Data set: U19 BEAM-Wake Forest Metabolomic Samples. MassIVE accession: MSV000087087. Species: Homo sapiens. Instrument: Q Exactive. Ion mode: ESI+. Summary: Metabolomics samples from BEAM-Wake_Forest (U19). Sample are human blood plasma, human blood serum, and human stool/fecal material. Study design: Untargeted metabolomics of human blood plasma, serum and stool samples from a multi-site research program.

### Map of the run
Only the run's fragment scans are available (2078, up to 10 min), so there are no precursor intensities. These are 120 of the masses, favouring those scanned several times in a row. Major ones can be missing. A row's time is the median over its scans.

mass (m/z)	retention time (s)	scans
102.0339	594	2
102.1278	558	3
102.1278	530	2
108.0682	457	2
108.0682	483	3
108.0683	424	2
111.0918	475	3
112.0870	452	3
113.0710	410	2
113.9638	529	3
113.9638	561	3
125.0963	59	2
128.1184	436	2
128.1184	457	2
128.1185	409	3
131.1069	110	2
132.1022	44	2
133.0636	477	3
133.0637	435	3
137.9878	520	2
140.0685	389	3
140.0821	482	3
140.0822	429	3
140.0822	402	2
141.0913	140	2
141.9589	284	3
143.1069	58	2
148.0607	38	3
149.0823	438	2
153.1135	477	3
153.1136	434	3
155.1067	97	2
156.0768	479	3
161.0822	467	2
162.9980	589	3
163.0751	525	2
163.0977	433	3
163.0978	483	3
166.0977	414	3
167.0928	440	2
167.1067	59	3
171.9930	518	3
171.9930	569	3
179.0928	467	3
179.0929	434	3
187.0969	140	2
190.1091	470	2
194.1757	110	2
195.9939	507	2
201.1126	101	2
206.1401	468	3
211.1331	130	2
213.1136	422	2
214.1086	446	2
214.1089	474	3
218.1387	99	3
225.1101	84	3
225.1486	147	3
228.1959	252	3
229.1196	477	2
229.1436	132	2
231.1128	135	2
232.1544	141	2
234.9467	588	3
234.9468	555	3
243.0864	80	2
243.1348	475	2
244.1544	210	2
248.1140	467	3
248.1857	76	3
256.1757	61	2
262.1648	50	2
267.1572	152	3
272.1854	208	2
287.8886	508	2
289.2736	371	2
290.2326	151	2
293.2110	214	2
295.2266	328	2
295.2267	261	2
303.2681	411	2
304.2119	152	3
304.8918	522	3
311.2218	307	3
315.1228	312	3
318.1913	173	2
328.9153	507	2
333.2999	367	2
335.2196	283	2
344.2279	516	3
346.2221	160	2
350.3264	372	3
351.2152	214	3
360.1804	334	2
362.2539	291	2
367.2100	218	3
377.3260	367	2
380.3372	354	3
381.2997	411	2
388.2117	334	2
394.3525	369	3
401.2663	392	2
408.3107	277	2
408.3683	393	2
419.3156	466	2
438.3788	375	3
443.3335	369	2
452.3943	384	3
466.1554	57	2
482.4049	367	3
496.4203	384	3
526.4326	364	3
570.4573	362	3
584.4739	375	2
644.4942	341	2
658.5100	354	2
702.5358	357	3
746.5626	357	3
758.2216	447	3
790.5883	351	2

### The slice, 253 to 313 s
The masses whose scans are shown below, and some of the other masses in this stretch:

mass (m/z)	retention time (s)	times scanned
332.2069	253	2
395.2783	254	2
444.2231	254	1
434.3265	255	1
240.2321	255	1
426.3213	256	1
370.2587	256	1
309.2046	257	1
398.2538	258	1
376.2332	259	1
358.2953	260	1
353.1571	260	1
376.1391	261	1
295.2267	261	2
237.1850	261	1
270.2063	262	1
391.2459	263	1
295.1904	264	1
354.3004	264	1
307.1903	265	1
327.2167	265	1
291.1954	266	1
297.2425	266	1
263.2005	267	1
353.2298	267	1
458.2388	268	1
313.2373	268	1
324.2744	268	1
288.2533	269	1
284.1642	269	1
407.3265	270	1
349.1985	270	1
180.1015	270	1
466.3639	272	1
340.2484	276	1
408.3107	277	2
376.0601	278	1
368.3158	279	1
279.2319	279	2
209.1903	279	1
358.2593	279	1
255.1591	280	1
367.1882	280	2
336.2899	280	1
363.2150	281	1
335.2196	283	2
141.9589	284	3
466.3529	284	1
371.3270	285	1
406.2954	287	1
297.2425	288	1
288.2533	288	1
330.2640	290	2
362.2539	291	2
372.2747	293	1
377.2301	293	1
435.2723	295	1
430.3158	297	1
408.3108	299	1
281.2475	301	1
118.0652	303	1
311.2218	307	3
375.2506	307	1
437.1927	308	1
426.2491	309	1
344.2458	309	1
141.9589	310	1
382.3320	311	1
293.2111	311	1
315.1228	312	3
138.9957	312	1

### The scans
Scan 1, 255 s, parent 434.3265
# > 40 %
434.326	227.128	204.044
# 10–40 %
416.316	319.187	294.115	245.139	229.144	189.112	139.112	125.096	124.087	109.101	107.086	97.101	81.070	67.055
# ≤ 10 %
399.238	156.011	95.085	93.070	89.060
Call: Tentative composition C26H44NO4+.
Peak assignments: 67.055 C5H7+; 81.070 C6H9+; 93.070 C7H9+; 95.085 C7H11+; 97.101 C7H13+; 107.086 C8H11+; 109.101 C8H13+; 125.096 C8H13O+; 139.112 C9H15O+; 189.112 C9H17O4+; 227.128 C12H19O4+; 229.144 C12H21O4+; 416.316 C26H42NO3+ loss of H2O; 434.326 C26H44NO4+ precursor

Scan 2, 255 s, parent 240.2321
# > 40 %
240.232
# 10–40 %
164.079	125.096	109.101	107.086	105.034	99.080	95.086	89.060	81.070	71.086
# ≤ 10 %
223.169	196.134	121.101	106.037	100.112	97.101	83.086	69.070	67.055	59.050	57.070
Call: Tentative composition C15H30NO+.
Peak assignments: 57.070 C4H9+; 59.050 C3H7O+; 67.055 C5H7+; 69.070 C5H9+; 71.086 C5H11+; 81.070 C6H9+; 83.086 C6H11+; 95.086 C7H11+; 97.101 C7H13+; 99.080 C6H11O+; 100.112 C6H14N+; 107.086 C8H11+; 109.101 C8H13+; 121.101 C9H13+; 125.096 C8H13O+; 240.232 C15H30NO+ precursor

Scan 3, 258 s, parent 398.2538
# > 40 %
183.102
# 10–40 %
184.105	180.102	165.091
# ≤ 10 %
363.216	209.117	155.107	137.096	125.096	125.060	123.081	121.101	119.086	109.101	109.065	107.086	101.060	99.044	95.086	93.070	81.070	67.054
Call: Ion C21H36NO6+, likely [M+NH4]+ of C21H32O6; structure open.
Peak assignments: 81.070 C6H9+; 93.070 C7H9+; 95.086 C7H11+; 107.086 C8H11+; 109.065 C7H9O+; 109.101 C8H13+; 119.086 C9H11+; 123.081 C8H11O+; 125.060 C7H9O2+; 125.096 C8H13O+; 155.107 C9H15O2+; 165.091 C10H13O2+; 180.102 C10H14NO2+; 183.102 C10H15O3+; 209.117 C12H17O3+; 363.216 C21H31O5+ loss of H2O + NH3

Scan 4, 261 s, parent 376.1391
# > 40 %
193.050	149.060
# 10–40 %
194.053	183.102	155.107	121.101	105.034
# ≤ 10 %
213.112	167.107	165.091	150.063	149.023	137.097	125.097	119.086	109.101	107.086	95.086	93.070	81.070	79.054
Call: The ion is C19H22NO7+.
Peak assignments: 79.054 C6H7+; 81.070 C6H9+; 93.070 C7H9+; 95.086 C7H11+; 105.034 C7H5O+; 109.101 C8H13+; 121.101 C9H13+; 137.097 C9H13O+; 149.023 C8H5O3+; 149.060 C9H9O2+; 155.107 C9H15O2+; 167.107 C10H15O2+; 183.102 C10H15O3+; 193.050 C10H9O4+

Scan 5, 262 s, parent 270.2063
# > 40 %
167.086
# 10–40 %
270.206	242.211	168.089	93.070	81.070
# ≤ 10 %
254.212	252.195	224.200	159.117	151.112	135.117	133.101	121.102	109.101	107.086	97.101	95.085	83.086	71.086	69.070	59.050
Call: The ion is C15H28NO3+. Much of the strong signal is not assigned to this ion.

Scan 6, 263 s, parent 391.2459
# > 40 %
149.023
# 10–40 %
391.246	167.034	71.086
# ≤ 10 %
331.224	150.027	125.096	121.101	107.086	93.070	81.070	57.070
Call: Ion C21H36NaO5+, likely [M+Na]+ of C21H36O5; structure open. This scan alone may not settle the call.
Structure candidates for C21H36O5 [M+Na]+, most likely first: 1,2r-diacetoxy-4r-hydroxy-n-heptadeca-16-yne, C#CCCCCCCCCCCCC(O)CC(COC(C)=O)OC(C)=O, p=0.08; [(2R,4R)-2-acetyloxy-1-hydroxyheptadec-16-yn-4-yl] acetate, C#CCCCCCCCCCCCC(CC(CO)OC(C)=O)OC(C)=O, p=0.08; 1,4r-diacetoxy-2r-hydroxy-n-heptadec-16-yne, C#CCCCCCCCCCCCC(CC(O)COC(C)=O)OC(C)=O, p=0.03; none of these, p=0.81
Peak assignments: 57.070 C4H9+; 71.086 C5H11+; 93.070 C7H9+; 149.023 C8H5O3+; 167.034 C8H7O4+; 331.224 C19H32NaO3+ loss of C2H4O2; 391.246 C21H36NaO5+ precursor

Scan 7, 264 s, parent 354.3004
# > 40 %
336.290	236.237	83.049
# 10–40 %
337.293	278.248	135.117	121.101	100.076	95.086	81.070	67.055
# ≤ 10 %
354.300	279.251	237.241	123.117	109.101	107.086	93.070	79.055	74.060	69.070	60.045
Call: Ion C21H40NO3+, likely [M+H]+ of C21H39NO3; structure open.
Peak assignments: 60.045 C2H6NO+; 67.055 C5H7+; 69.070 C5H9+; 74.060 C3H8NO+; 81.070 C6H9+; 83.049 C5H7O+; 93.070 C7H9+; 95.086 C7H11+; 100.076 C5H10NO+; 107.086 C8H11+; 109.101 C8H13+; 121.101 C9H13+; 123.117 C9H15+; 135.117 C10H15+; 236.237 C16H30N+; 278.248 C18H32NO+ loss of C3H8O2; 336.290 C21H38NO2+ loss of H2O; 354.300 C21H40NO3+ precursor

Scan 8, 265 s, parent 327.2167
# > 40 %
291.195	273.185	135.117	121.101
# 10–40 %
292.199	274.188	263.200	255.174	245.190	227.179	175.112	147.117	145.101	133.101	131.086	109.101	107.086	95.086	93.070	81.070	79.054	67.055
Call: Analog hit: FA 18:2;O3 | [M+H-H2O]+ | delta +15.9949 | +O. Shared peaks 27, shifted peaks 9. Ion formula C18H31O5+. Most simply an extra oxygen (hydroxylated or oxidized form), position undetermined. The formula is firmer than the structure.
Peak assignments: 67.055 C5H7+; 79.054 C6H7+; 81.070 C6H9+; 93.070 C7H9+; 95.086 C7H11+; 107.086 C8H11+; 109.101 C8H13+; 121.101 C9H13+; 131.086 C10H11+; 133.101 C10H13+; 135.117 C10H15+; 145.101 C11H13+; 147.117 C11H15+; 175.112 C12H15O+; 245.190 C17H25O+; 255.174 C18H23O+; 273.185 C18H25O2+ loss of 3 H2O; 291.195 C18H27O3+ loss of 2 H2O

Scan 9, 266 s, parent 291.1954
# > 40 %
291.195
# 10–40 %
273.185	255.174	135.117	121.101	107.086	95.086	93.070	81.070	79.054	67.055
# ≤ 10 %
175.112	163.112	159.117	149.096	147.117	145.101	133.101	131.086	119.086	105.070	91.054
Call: The ion is C18H27O3+.
Peak assignments: 67.055 C5H7+; 79.054 C6H7+; 81.070 C6H9+; 91.054 C7H7+; 93.070 C7H9+; 95.086 C7H11+; 105.070 C8H9+; 107.086 C8H11+; 119.086 C9H11+; 121.101 C9H13+; 131.086 C10H11+; 133.101 C10H13+; 135.117 C10H15+; 145.101 C11H13+; 147.117 C11H15+; 149.096 C10H13O+; 159.117 C12H15+; 163.112 C11H15O+; 175.112 C12H15O+; 255.174 C18H23O+ loss of 2 H2O; 273.185 C18H25O2+ loss of H2O; 291.195 C18H27O3+ precursor

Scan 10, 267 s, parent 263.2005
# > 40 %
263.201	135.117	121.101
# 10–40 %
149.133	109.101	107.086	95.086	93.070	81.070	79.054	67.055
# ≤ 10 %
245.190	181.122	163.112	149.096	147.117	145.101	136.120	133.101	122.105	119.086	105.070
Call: The ion is C17H27O2+.
Peak assignments: 67.055 C5H7+; 79.054 C6H7+; 81.070 C6H9+; 93.070 C7H9+; 95.086 C7H11+; 105.070 C8H9+; 107.086 C8H11+; 109.101 C8H13+; 119.086 C9H11+; 121.101 C9H13+; 133.101 C10H13+; 135.117 C10H15+; 145.101 C11H13+; 147.117 C11H15+; 149.096 C10H13O+; 149.133 C11H17+; 163.112 C11H15O+; 181.122 C11H17O2+ loss of C6H10; 245.190 C17H25O+ loss of H2O; 263.201 C17H27O2+ precursor

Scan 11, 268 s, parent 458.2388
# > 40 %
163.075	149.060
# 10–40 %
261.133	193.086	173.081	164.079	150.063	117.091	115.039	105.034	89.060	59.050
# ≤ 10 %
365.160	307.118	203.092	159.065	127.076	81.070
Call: Ion C22H36NO9+, likely [M+NH4]+ of C22H32O9; structure open.
Peak assignments: 59.050 C3H7O+; 81.070 C6H9+; 89.060 C4H9O2+; 105.034 C7H5O+; 115.039 C5H7O3+; 117.091 C6H13O2+; 127.076 C7H11O2+; 149.060 C9H9O2+; 159.065 C7H11O4+; 163.075 C10H11O2+; 173.081 C8H13O4+; 193.086 C11H13O3+; 203.092 C9H15O5+; 261.133 C12H21O6+

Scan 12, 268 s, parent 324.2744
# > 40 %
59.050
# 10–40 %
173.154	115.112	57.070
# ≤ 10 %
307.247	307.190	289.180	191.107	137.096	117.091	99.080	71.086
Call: Ion C16H38NO5+, likely [M+NH4]+ of C16H34O5; structure open.
Peak assignments: 57.070 C4H9+; 59.050 C3H7O+; 115.112 C7H15O+; 117.091 C6H13O2+; 173.154 C10H21O2+; 307.247 C16H35O5+ loss of NH3

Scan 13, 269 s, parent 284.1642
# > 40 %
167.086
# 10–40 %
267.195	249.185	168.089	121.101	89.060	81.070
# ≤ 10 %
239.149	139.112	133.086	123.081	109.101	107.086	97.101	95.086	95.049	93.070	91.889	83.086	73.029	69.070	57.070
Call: The ion is C18H22NO2+.
Structure candidates for C18H18O2 [M+NH4]+, most likely first: benzhydryl 3-methylbut-2-enoate, CC(C)=CC(=O)OC(c1ccccc1)c1ccccc1, p=0.09; CC=C(C)C(=O)OC(c1ccccc1)c1ccccc1 (in silico), p=0.03; none of these, p=0.88
Peak assignments: 57.070 C4H9+; 69.070 C5H9+; 73.029 C3H5O2+; 81.070 C6H9+; 83.086 C6H11+; 93.070 C7H9+; 95.049 C6H7O+; 95.086 C7H11+; 97.101 C7H13+; 107.086 C8H11+; 109.101 C8H13+; 121.101 C9H13+; 123.081 C8H11O+; 139.112 C9H15O+; 167.086 C13H11+

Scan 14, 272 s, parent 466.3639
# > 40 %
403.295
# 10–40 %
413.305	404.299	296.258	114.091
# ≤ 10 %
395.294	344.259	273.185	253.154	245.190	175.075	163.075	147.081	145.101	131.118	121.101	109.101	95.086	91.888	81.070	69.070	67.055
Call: Fragments with one fitting formula: 145.101 C11H13+, 131.118 C6H15N2O+, 121.101 C9H13+, 114.091 C6H12NO+, 109.101 C8H13+, 95.086 C7H11+, 81.070 C6H9+, 69.070 C5H9+, 67.055 C5H7+.

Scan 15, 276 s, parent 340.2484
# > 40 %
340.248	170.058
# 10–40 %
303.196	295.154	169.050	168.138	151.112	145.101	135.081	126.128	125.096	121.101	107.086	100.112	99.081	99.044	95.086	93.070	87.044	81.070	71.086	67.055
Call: The ion is C19H34NO4+.
Peak assignments: 67.055 C5H7+; 71.086 C5H11+; 81.070 C6H9+; 87.044 C4H7O2+; 93.070 C7H9+; 95.086 C7H11+; 99.044 C5H7O2+; 99.081 C6H11O+; 100.112 C6H14N+; 107.086 C8H11+; 121.101 C9H13+; 125.096 C8H13O+; 126.128 C8H16N+; 135.081 C9H11O+; 145.101 C11H13+; 151.112 C10H15O+; 168.138 C10H18NO+; 169.050 C8H9O4+; 170.058 C8H10O4+•; 340.248 C19H34NO4+ precursor

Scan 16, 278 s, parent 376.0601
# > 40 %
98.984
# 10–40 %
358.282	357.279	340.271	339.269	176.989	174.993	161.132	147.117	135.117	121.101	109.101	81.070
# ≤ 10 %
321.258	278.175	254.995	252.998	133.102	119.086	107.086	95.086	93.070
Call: Fragments with one fitting formula: 161.132 C12H17+, 147.117 C11H15+, 135.117 C10H15+, 133.102 C10H13+, 121.101 C9H13+, 119.086 C9H11+, 109.101 C8H13+, 107.086 C8H11+, 95.086 C7H11+, 93.070 C7H9+, 81.070 C6H9+.

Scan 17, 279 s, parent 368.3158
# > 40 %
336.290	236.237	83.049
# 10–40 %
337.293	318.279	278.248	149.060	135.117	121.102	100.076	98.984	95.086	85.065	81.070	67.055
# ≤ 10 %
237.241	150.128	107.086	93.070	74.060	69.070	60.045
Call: Ion C22H42NO3+, likely [M+H]+ of C22H41NO3; structure open.
Peak assignments: 60.045 C2H6NO+; 67.055 C5H7+; 69.070 C5H9+; 74.060 C3H8NO+; 81.070 C6H9+; 83.049 C5H7O+; 85.065 C5H9O+; 93.070 C7H9+; 95.086 C7H11+; 100.076 C5H10NO+; 107.086 C8H11+; 121.102 C9H13+; 135.117 C10H15+; 149.060 C9H9O2+; 150.128 C10H16N+; 236.237 C16H30N+; 278.248 C18H32NO+ loss of C4H10O2; 318.279 C21H36NO+; 336.290 C21H38NO2+ loss of CH4O

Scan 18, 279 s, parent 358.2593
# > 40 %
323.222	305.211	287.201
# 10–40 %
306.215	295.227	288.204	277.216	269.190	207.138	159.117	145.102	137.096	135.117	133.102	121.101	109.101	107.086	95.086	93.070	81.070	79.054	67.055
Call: Ion C19H36NO5+, likely [M+NH4]+ of C19H32O5; structure open.
Peak assignments: 67.055 C5H7+; 79.054 C6H7+; 81.070 C6H9+; 93.070 C7H9+; 95.086 C7H11+; 107.086 C8H11+; 109.101 C8H13+; 121.101 C9H13+; 133.102 C10H13+; 135.117 C10H15+; 137.096 C9H13O+; 145.102 C11H13+; 159.117 C12H15+; 269.190 C19H25O+; 277.216 C18H29O2+; 287.201 C19H27O2+; 295.227 C18H31O3+ loss of CH5NO2; 305.211 C19H29O3+ loss of 2 H2O + NH3; 323.222 C19H31O4+ loss of H2O + NH3

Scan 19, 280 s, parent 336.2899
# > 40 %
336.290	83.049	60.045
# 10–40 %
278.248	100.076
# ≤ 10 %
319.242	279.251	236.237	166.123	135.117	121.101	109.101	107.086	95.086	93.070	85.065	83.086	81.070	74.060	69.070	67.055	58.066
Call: The ion is C21H38NO2+.
Peak assignments: 58.066 C3H8N+; 60.045 C2H6NO+; 67.055 C5H7+; 69.070 C5H9+; 74.060 C3H8NO+; 81.070 C6H9+; 83.049 C5H7O+; 83.086 C6H11+; 85.065 C5H9O+; 93.070 C7H9+; 95.086 C7H11+; 100.076 C5H10NO+; 107.086 C8H11+; 109.101 C8H13+; 121.101 C9H13+; 135.117 C10H15+; 166.123 C10H16NO+; 236.237 C16H30N+; 278.248 C18H32NO+ loss of C3H6O; 336.290 C21H38NO2+ precursor

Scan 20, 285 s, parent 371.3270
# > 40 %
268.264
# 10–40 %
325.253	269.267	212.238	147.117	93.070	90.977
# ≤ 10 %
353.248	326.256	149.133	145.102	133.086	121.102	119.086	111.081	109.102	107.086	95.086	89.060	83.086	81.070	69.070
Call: Tentative composition C21H43N2O3+.
Peak assignments: 81.070 C6H9+; 83.086 C6H11+; 93.070 C7H9+; 95.086 C7H11+; 109.102 C8H13+; 111.081 C7H11O+; 121.102 C9H13+; 145.102 C11H13+; 147.117 C11H15+; 212.238 C14H30N+; 268.264 C17H34NO+

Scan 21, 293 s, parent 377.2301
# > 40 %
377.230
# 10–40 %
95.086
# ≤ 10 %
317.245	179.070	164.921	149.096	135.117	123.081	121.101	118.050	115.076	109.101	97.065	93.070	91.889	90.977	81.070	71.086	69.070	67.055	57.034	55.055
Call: Tentative composition C20H34NaO5+.
Peak assignments: 55.055 C4H7+; 57.034 C3H5O+; 67.055 C5H7+; 69.070 C5H9+; 71.086 C5H11+; 81.070 C6H9+; 93.070 C7H9+; 95.086 C7H11+; 97.065 C6H9O+; 109.101 C8H13+; 115.076 C6H11O2+; 121.101 C9H13+; 123.081 C8H11O+; 135.117 C10H15+; 149.096 C10H13O+; 179.070 C10H11O3+; 377.230 C20H34NaO5+ precursor

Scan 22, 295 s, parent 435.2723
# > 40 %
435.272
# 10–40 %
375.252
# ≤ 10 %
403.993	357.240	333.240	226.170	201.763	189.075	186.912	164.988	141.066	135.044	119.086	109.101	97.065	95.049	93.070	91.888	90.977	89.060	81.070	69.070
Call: Tentative composition C23H40NaO6+.
Peak assignments: 69.070 C5H9+; 81.070 C6H9+; 93.070 C7H9+; 95.049 C6H7O+; 97.065 C6H9O+; 109.101 C8H13+; 119.086 C9H11+; 135.044 C8H7O2+; 189.075 C8H13O5+; 333.240 C19H34NaO3+; 357.240 C21H34NaO3+ loss of C2H6O3; 375.252 C21H36NaO4+ loss of C2H4O2; 435.272 C23H40NaO6+ precursor

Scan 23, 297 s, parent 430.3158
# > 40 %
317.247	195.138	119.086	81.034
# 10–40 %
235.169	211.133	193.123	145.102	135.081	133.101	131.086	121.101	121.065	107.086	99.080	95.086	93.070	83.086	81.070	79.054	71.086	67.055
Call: Tentative composition C23H44NO6+.
Peak assignments: 67.055 C5H7+; 71.086 C5H11+; 79.054 C6H7+; 81.034 C5H5O+; 81.070 C6H9+; 83.086 C6H11+; 93.070 C7H9+; 95.086 C7H11+; 99.080 C6H11O+; 107.086 C8H11+; 119.086 C9H11+; 121.065 C8H9O+; 121.101 C9H13+; 131.086 C10H11+; 133.101 C10H13+; 135.081 C9H11O+; 145.102 C11H13+; 193.123 C12H17O2+; 195.138 C12H19O2+; 211.133 C12H19O3+; 235.169 C15H23O2+; 317.247 C21H33O2+

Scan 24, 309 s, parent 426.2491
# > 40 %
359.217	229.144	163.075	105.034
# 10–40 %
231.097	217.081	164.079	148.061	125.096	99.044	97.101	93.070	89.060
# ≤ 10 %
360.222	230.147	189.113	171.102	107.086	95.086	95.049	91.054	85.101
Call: Ion C22H36NO7+, likely [M+NH4]+ of C22H32O7; structure open.
Peak assignments: 85.101 C6H13+; 89.060 C4H9O2+; 91.054 C7H7+; 93.070 C7H9+; 95.049 C6H7O+; 95.086 C7H11+; 97.101 C7H13+; 99.044 C5H7O2+; 105.034 C7H5O+; 107.086 C8H11+; 125.096 C8H13O+; 163.075 C10H11O2+; 171.102 C9H15O3+; 189.113 C9H17O4+; 229.144 C12H21O4+

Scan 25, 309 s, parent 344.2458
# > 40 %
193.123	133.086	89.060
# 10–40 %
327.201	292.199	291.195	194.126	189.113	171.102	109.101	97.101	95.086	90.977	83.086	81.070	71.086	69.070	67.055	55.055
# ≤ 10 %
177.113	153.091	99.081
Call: Fragments with one fitting formula: 133.086 C6H13O3+, 109.101 C8H13+, 99.081 C6H11O+, 97.101 C7H13+, 95.086 C7H11+, 89.060 C4H9O2+, 83.086 C6H11+, 81.070 C6H9+, 71.086 C5H11+, 69.070 C5H9+, 67.055 C5H7+, 55.055 C4H7+. Often a marker: 133.086 (polyethylene glycol unit), 89.060 (polyethylene glycol unit); isomers are possible.

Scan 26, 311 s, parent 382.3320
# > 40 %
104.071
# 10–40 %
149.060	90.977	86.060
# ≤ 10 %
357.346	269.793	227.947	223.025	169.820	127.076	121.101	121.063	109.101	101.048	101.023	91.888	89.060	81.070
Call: Ion C23H44NO3+, likely [M+H]+ of C23H43NO3; structure open.
Peak assignments: 81.070 C6H9+; 86.060 C4H8NO+; 101.023 C4H5O3+; 104.071 C4H10NO2+; 109.101 C8H13+; 121.101 C9H13+; 127.076 C7H11O2+; 149.060 C9H9O2+

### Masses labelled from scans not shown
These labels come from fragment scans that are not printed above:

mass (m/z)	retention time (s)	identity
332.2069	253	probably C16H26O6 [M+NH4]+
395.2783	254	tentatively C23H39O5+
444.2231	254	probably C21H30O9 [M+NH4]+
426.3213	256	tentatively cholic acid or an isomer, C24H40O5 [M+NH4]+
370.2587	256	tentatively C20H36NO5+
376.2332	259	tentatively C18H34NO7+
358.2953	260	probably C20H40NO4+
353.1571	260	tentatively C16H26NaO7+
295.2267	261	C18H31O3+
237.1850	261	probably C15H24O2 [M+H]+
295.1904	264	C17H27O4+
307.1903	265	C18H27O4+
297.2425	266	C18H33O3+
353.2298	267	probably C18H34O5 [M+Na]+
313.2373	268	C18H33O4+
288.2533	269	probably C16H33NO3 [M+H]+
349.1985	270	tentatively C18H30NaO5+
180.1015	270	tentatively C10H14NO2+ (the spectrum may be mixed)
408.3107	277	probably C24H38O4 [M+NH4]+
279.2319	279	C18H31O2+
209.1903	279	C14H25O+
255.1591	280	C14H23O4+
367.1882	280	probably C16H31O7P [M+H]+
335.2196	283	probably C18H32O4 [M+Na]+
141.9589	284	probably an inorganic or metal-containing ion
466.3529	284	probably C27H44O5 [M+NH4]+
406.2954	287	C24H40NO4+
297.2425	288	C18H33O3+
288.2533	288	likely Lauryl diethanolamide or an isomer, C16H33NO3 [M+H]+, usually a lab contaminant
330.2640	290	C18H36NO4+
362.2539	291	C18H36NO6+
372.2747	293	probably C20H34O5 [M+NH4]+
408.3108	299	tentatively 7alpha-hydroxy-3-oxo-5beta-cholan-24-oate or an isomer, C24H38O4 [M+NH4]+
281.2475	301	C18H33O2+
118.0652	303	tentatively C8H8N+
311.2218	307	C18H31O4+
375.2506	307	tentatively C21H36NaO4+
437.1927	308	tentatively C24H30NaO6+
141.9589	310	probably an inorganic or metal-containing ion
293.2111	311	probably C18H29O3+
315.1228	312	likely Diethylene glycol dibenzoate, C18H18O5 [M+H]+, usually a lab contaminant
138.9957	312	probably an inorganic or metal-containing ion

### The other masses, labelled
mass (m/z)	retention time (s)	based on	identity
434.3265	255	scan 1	tentatively C26H44NO4+
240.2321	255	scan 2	tentatively C15H30NO+
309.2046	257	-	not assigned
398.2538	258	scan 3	probably C21H32O6 [M+NH4]+
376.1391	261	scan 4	C19H22NO7+
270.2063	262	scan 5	probably C15H28NO3+ (the spectrum may be mixed)
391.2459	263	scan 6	probably C21H36O5 [M+Na]+
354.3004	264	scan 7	probably C21H39NO3 [M+H]+
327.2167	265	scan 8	C18H31O5+
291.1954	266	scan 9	C18H27O3+
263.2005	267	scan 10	C17H27O2+
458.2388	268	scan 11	probably C22H32O9 [M+NH4]+
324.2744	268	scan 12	probably C16H34O5 [M+NH4]+
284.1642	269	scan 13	C18H22NO2+
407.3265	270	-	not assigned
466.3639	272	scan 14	not assigned
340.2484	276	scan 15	C19H34NO4+
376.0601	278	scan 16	not assigned
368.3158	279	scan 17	probably C22H41NO3 [M+H]+
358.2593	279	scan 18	probably C19H32O5 [M+NH4]+
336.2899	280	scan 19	C21H38NO2+
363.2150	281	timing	probably [M+Na]+ of the molecule that gives 358.2593 (C19H32O5)
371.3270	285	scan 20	tentatively C21H43N2O3+
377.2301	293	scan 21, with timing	probably [M+Na]+ of the molecule that gives 372.2747 (C20H34O5)
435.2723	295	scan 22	tentatively C23H40NaO6+
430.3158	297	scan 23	tentatively C23H44NO6+
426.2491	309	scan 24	probably C22H32O7 [M+NH4]+
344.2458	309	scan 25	not assigned
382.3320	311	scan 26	probably C23H43NO3 [M+H]+

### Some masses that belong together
- At 279 s, 2 masses probably come from one molecule, C19H32O5: 358.2593 [M+NH4]+ and 363.2150 [M+Na]+.
- At 293 s, 2 masses probably come from one molecule, C20H34O5: 372.2747 [M+NH4]+ and 377.2301 [M+Na]+.